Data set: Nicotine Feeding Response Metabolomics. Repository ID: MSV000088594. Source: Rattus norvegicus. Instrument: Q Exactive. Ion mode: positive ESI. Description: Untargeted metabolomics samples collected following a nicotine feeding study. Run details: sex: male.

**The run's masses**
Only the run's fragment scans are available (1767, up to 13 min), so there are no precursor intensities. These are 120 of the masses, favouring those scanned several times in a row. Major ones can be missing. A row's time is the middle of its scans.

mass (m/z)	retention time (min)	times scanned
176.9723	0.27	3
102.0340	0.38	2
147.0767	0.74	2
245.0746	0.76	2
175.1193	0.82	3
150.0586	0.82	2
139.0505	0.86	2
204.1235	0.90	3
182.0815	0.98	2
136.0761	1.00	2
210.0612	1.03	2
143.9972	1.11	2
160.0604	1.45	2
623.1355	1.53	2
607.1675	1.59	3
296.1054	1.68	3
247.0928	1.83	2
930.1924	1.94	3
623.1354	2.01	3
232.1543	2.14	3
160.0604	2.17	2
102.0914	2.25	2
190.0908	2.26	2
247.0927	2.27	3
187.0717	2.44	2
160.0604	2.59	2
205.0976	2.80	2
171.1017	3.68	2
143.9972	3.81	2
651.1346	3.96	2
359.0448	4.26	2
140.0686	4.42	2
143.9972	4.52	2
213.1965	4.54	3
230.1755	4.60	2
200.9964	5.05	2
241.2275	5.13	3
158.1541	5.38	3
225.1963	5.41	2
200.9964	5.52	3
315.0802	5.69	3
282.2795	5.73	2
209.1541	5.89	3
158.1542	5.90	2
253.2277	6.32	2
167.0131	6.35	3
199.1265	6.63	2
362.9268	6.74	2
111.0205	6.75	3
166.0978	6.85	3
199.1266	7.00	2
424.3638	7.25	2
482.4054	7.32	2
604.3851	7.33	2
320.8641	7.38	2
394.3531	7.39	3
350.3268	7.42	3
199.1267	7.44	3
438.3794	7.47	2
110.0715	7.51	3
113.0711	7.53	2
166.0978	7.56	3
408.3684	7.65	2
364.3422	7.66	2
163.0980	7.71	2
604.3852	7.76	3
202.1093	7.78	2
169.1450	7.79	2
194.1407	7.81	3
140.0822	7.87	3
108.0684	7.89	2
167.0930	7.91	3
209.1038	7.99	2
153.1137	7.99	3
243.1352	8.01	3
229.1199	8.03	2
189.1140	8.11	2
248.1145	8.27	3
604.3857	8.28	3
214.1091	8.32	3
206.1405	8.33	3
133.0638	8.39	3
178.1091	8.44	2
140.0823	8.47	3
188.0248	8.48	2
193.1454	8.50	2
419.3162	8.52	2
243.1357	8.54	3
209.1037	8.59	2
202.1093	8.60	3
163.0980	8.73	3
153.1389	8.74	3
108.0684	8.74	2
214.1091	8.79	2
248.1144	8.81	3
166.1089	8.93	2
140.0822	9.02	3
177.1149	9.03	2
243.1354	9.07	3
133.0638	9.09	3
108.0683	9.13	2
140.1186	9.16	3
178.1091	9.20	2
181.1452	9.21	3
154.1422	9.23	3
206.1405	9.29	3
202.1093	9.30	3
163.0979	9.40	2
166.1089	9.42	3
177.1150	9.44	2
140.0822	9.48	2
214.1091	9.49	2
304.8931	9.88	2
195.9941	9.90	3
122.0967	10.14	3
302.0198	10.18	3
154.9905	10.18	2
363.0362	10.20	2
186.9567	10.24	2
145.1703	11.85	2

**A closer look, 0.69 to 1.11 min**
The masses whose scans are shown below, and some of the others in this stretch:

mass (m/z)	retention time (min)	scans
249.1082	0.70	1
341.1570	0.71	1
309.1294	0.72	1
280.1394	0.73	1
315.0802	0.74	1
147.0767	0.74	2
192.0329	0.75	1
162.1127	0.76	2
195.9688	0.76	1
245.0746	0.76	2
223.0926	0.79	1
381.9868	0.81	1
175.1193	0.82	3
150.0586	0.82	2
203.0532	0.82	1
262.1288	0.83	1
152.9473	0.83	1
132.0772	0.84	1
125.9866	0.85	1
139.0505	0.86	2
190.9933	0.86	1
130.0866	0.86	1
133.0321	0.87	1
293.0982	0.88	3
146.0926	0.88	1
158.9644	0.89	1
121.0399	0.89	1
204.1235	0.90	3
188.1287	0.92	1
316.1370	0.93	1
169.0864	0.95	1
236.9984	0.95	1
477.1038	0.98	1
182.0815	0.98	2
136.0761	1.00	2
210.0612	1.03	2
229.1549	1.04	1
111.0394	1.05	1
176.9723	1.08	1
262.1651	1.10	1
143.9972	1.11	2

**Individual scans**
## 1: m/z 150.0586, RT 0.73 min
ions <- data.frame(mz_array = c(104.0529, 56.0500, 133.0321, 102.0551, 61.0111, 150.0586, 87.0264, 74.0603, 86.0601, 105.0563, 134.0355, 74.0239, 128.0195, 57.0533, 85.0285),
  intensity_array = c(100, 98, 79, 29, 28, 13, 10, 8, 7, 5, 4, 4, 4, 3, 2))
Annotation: C5H11NO2S, seen as [M+H]+. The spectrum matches Methionine, CSCCC(N)C(=O)O (MSI level 2). Class: Carboxylic acids and derivatives.
Annotated peaks:
m/z 56.0500 C3H6N+ (C2H6O2S lost)
m/z 61.0111 C2H5S+ (C3H7NO2 lost)
m/z 74.0239 C2H4NO2+ (C3H8S lost)
m/z 74.0603 C3H8NO+ (C2H4OS lost)
m/z 85.0285 C4H5O2+
m/z 87.0264 C4H7S+ (CH5NO2 lost)
m/z 102.0551 C4H8NO2+ (CH4S lost)
m/z 104.0529 C4H10NS+ (CH2O2 lost)
m/z 133.0321 C5H9O2S+ (NH3 lost)
m/z 150.0586 C5H12NO2S+ (precursor)

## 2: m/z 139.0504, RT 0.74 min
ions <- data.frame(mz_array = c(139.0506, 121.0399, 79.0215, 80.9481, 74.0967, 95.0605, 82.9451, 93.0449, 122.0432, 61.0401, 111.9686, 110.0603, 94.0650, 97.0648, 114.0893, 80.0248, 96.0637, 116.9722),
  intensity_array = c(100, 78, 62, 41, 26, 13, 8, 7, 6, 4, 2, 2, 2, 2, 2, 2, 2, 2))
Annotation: Likely Urocanic acid, O=C(O)C=Cc1cnc[nH]1 (C6H6N2O2, [M+H]+).

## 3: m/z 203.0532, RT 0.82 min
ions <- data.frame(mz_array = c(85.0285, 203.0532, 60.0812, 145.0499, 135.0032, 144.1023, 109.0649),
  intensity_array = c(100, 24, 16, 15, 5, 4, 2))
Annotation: Tentative composition C6H12NaO6+.
Annotated peaks:
m/z 85.0285 C4H5O2+
m/z 145.0499 C6H9O4+
m/z 203.0532 C6H12NaO6+ (precursor)

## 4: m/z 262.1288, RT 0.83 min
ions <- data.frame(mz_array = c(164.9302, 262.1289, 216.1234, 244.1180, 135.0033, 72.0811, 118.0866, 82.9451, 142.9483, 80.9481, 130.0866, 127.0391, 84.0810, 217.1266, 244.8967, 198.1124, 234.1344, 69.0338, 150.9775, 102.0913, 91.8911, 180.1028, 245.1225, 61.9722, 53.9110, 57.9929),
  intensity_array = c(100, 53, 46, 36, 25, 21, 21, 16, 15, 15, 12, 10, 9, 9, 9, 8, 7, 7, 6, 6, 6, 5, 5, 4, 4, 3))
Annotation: The ion is C11H20NO6+. A better scan would help confirm this.

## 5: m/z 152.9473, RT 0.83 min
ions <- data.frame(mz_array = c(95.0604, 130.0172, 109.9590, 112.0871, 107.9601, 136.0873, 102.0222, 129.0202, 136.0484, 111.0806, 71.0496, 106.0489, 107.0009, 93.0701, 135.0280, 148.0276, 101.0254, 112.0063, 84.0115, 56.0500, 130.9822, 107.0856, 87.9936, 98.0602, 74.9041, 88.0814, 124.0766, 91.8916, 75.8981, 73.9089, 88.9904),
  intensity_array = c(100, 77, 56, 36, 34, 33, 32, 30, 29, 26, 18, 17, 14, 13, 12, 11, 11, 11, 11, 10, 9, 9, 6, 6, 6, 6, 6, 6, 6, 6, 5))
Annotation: No confident formula. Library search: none.

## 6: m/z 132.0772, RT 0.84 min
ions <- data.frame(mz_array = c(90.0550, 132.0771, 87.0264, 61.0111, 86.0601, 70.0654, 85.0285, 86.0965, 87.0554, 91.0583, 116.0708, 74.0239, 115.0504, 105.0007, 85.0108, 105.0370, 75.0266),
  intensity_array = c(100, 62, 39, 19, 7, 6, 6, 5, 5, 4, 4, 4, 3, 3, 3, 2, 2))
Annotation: Tentatively Creatine, CN(CC(=O)O)C(=N)N (C4H9N3O2, [M+H]+). Class: Carboxylic acids and derivatives.
Annotated peaks:
m/z 87.0554 C3H7N2O+ (CH3NO lost)
m/z 90.0550 C3H8NO2+ (CH2N2 lost)
m/z 132.0771 C4H10N3O2+ (precursor)
Possible structures for C4H9N3O2 [M+H]+ (probability):
Creatine, CN(CC(=O)O)C(=N)N (0.61)
2-carbamimidamidopropanoic acid, CC(NC(=N)N)C(=O)O (0.08)
not listed (0.31)

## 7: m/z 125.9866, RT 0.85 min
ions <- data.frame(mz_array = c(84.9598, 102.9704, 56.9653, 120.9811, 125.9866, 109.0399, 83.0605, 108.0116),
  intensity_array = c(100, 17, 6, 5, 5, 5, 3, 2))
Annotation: Reads as calcium adduct ion (CaC3H4NO2+).

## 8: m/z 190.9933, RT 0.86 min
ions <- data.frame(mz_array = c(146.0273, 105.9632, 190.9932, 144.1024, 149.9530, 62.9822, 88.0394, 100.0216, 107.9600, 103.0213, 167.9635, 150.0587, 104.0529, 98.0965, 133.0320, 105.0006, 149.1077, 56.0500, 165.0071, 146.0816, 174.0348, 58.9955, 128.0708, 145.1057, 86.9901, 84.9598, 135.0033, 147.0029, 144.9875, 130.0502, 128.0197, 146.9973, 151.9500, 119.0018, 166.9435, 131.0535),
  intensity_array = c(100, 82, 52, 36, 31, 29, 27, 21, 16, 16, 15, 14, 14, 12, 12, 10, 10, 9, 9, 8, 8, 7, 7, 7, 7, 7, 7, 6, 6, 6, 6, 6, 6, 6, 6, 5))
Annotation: No confident formula. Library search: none.

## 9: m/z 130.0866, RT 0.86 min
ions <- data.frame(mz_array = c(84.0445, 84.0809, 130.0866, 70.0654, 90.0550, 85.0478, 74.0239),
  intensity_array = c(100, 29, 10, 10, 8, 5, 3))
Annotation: Tentatively Pipecolic acid, O=C(O)C1CCCCN1 (C6H11NO2, [M+H]+). Class: Carboxylic acids and derivatives.
Annotated peaks:
m/z 70.0654 C4H8N+ (C2H4O2 lost)
m/z 84.0445 C4H6NO+ (C2H6O lost)
m/z 84.0809 C5H10N+ (CH2O2 lost)
m/z 90.0550 C3H8NO2+ (C3H4 lost)
m/z 130.0866 C6H12NO2+ (precursor)
Possible structures for C6H11NO2 [M+H]+ (probability):
Pipecolic acid, O=C(O)C1CCCCN1 (0.67)
not listed (0.33)

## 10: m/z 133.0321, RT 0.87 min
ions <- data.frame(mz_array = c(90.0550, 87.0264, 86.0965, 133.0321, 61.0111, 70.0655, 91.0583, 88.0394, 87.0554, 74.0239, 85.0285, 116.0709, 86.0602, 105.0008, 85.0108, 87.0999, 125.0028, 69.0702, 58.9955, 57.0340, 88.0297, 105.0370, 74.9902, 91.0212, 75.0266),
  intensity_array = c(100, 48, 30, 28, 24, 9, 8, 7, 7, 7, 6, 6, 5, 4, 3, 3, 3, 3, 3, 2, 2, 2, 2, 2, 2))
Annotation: Comes out with scan 1, and together they fit one molecule, C5H11NO2S, as [M+H]+ there and [M+H-NH3]+ here. Without that clue: Losses from the precursor: CH2O2 to 87.0264. Low-mass fragments fit 87.0554 C3H7N2O+, 85.0285 C4H5O2+. No confident formula. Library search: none.

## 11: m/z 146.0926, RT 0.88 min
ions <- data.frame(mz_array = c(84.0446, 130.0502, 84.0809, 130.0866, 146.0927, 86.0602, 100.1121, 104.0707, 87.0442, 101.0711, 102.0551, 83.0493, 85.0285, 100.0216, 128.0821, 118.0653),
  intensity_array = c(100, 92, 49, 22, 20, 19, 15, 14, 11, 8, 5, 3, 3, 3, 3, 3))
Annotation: Ion C5H12N3O2+, likely [M+H]+ of C5H11N3O2; structure open.

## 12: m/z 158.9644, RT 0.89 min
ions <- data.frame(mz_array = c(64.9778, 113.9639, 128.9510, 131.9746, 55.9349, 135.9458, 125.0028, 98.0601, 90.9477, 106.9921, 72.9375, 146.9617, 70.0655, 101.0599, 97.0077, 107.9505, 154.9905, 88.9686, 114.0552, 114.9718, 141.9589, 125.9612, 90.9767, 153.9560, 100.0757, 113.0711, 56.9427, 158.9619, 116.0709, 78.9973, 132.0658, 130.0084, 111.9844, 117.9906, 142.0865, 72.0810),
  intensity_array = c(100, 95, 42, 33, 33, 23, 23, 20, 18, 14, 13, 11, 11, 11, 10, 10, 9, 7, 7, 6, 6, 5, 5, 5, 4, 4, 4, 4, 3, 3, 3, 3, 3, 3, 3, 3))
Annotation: Reads as salt cluster ion.

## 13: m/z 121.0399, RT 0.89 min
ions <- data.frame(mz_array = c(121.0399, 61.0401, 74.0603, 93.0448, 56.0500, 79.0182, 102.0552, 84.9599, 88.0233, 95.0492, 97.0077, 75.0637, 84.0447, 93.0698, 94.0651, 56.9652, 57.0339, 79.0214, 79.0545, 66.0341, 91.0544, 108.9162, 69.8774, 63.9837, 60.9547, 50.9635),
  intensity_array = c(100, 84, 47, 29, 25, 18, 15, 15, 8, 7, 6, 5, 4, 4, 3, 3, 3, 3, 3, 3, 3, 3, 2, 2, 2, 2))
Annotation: Tentative composition C6H5N2O+.

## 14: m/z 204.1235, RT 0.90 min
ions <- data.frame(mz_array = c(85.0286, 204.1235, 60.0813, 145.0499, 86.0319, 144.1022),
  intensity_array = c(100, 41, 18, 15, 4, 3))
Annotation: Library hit: Acetylcarnitine; C9H18NO4; [M]+; CC(=O)OC(CC(=O)O)C[N+](C)(C)C. In shorthand, CAR 2:0. (Lipids and lipid-like molecules > Fatty Acyls).
Annotated peaks:
m/z 60.0813 C3H10N+ protonated trimethylamine
m/z 85.0286 C4H5O2+ acylcarnitine marker
m/z 144.1022 C7H14NO2+ (C2H4O2 lost)
m/z 145.0499 C6H9O4+ (*CC(CC(=O)O)OC(C)=O)
m/z 204.1235 C9H18NO4+ (precursor)

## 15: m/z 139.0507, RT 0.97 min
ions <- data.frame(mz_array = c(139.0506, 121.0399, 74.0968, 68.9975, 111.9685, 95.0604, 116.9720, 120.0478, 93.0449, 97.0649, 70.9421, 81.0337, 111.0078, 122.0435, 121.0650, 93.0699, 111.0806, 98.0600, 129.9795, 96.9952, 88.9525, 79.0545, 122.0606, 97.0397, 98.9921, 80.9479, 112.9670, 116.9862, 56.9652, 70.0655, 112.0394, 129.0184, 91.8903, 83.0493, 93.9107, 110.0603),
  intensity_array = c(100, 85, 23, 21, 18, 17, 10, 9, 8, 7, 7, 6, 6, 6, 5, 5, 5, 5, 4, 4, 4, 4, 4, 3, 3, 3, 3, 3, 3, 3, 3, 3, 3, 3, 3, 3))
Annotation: Ion C6H7N2O2+, likely [M+H]+ of C6H6N2O2; structure open.
Annotated peaks:
m/z 68.9975 C3HO2+ (C3H6N2 lost)
m/z 81.0337 C5H5O+ (CH2N2O lost)
m/z 93.0449 C5H5N2+ (CH2O2 lost)
m/z 95.0604 C5H7N2+ (CO2 lost)
m/z 121.0399 C6H5N2O+ (H2O lost)
m/z 139.0506 C6H7N2O2+ (precursor)
Possible structures for C6H6N2O2 [M+H]+ (probability):
Urocanic acid, O=C(O)C=Cc1cnc[nH]1 (0.27)
2-methanimidoyl-1H-pyrrole-3-carboxylic acid, N=Cc1[nH]ccc1C(=O)O (0.04)
not listed (0.69)

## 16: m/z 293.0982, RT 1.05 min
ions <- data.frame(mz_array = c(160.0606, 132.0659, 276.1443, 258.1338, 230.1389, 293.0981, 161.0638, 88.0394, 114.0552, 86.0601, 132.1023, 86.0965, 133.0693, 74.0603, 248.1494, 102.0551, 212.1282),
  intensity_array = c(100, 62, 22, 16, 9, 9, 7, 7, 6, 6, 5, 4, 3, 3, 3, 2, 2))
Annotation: Level 2: EDTA | C10H16N2O8 | [M+H]+ | C(=O)(O)CN(CCN(CC(=O)O)CC(=O)O)CC(=O)O. Compound class: Carboxylic acids and derivatives.
Annotated peaks:
m/z 86.0601 C4H8NO+
m/z 88.0394 C3H6NO2+
m/z 102.0551 C4H8NO2+
m/z 114.0552 C5H8NO2+
m/z 132.0659 C5H10NO3+
m/z 132.1023 C6H14NO2+
m/z 160.0606 C6H10NO4+ (*CCN(CC(=O)O)CC(=O)O)
m/z 293.0981 C10H17N2O8+ (precursor)

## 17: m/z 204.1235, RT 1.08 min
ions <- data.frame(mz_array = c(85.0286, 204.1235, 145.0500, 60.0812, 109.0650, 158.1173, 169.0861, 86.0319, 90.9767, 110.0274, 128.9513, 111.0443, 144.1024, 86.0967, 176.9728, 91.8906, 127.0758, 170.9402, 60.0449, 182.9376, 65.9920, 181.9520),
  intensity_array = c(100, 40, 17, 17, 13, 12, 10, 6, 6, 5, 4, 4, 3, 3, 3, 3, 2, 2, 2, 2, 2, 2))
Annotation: The ion is C9H18NO4+.
Annotated peaks:
m/z 60.0812 C3H10N+
m/z 85.0286 C4H5O2+
m/z 109.0650 C7H9O+
m/z 145.0500 C6H9O4+ (C3H9N lost)
m/z 158.1173 C8H16NO2+ (CH2O2 lost)
m/z 169.0861 C9H13O3+ (H2O + NH3 lost)
m/z 204.1235 C9H18NO4+ (precursor)

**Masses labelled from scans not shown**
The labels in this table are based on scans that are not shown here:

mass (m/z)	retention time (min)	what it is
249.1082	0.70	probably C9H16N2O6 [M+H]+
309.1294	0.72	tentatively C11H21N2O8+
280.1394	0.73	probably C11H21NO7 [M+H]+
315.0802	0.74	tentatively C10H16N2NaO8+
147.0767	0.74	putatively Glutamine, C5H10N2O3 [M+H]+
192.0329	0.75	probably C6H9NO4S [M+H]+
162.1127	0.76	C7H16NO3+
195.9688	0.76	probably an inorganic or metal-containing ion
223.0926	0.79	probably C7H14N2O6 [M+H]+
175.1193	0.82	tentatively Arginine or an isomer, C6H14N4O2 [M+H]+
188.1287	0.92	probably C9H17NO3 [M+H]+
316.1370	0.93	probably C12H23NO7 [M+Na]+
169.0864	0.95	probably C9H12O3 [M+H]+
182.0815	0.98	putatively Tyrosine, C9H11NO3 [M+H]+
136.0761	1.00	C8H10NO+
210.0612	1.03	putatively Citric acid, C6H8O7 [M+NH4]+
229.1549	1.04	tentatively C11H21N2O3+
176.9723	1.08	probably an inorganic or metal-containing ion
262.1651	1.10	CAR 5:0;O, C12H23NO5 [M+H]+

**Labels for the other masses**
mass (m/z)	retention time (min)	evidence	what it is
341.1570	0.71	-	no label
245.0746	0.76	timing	probably [M+Na]+ of the molecule that gives 223.0926 (C7H14N2O6)
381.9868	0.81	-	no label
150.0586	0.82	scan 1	putatively Methionine, C5H11NO2S [M+H]+
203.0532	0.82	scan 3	tentatively C6H12NaO6+
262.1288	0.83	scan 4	probably C11H20NO6+
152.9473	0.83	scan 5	no label
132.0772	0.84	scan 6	tentatively Creatine, C4H9N3O2 [M+H]+
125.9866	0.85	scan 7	probably a calcium adduct ion
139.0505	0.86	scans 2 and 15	likely Urocanic acid, C6H6N2O2 [M+H]+
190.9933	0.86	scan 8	no label
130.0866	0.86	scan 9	tentatively Pipecolic acid, C6H11NO2 [M+H]+
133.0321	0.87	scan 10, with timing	probably [M+H-NH3]+ of the molecule that gives 150.0586 (putatively Methionine)
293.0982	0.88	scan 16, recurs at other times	putatively EDTA, C10H16N2O8 [M+H]+, usually a lab contaminant (perhaps background, or a peak's tail)
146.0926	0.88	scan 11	probably C5H11N3O2 [M+H]+
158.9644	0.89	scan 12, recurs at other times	probably a salt cluster ion (perhaps background, or a peak's tail)
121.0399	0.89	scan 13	tentatively C6H5N2O+
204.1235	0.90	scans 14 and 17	putatively Acetylcarnitine, C9H18NO4 [M]+
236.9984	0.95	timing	probably [M+2Na-H]+ of the molecule that gives 210.0612 (putatively Citric acid)
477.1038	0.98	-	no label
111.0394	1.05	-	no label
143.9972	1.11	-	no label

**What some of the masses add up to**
- At 0.79 min, 2 masses probably come from one molecule, C7H14N2O6: 223.0926 [M+H]+ and 245.0746 [M+Na]+.
- At 0.82 min, 2 masses probably come from one molecule, putatively Methionine (C5H11NO2S): 150.0586 [M+H]+ and 133.0321 [M+H-NH3]+.
- At 1.03 min, 2 masses probably come from one molecule, putatively Citric acid (C6H8O7): 210.0612 [M+NH4]+ and 236.9984 [M+2Na-H]+.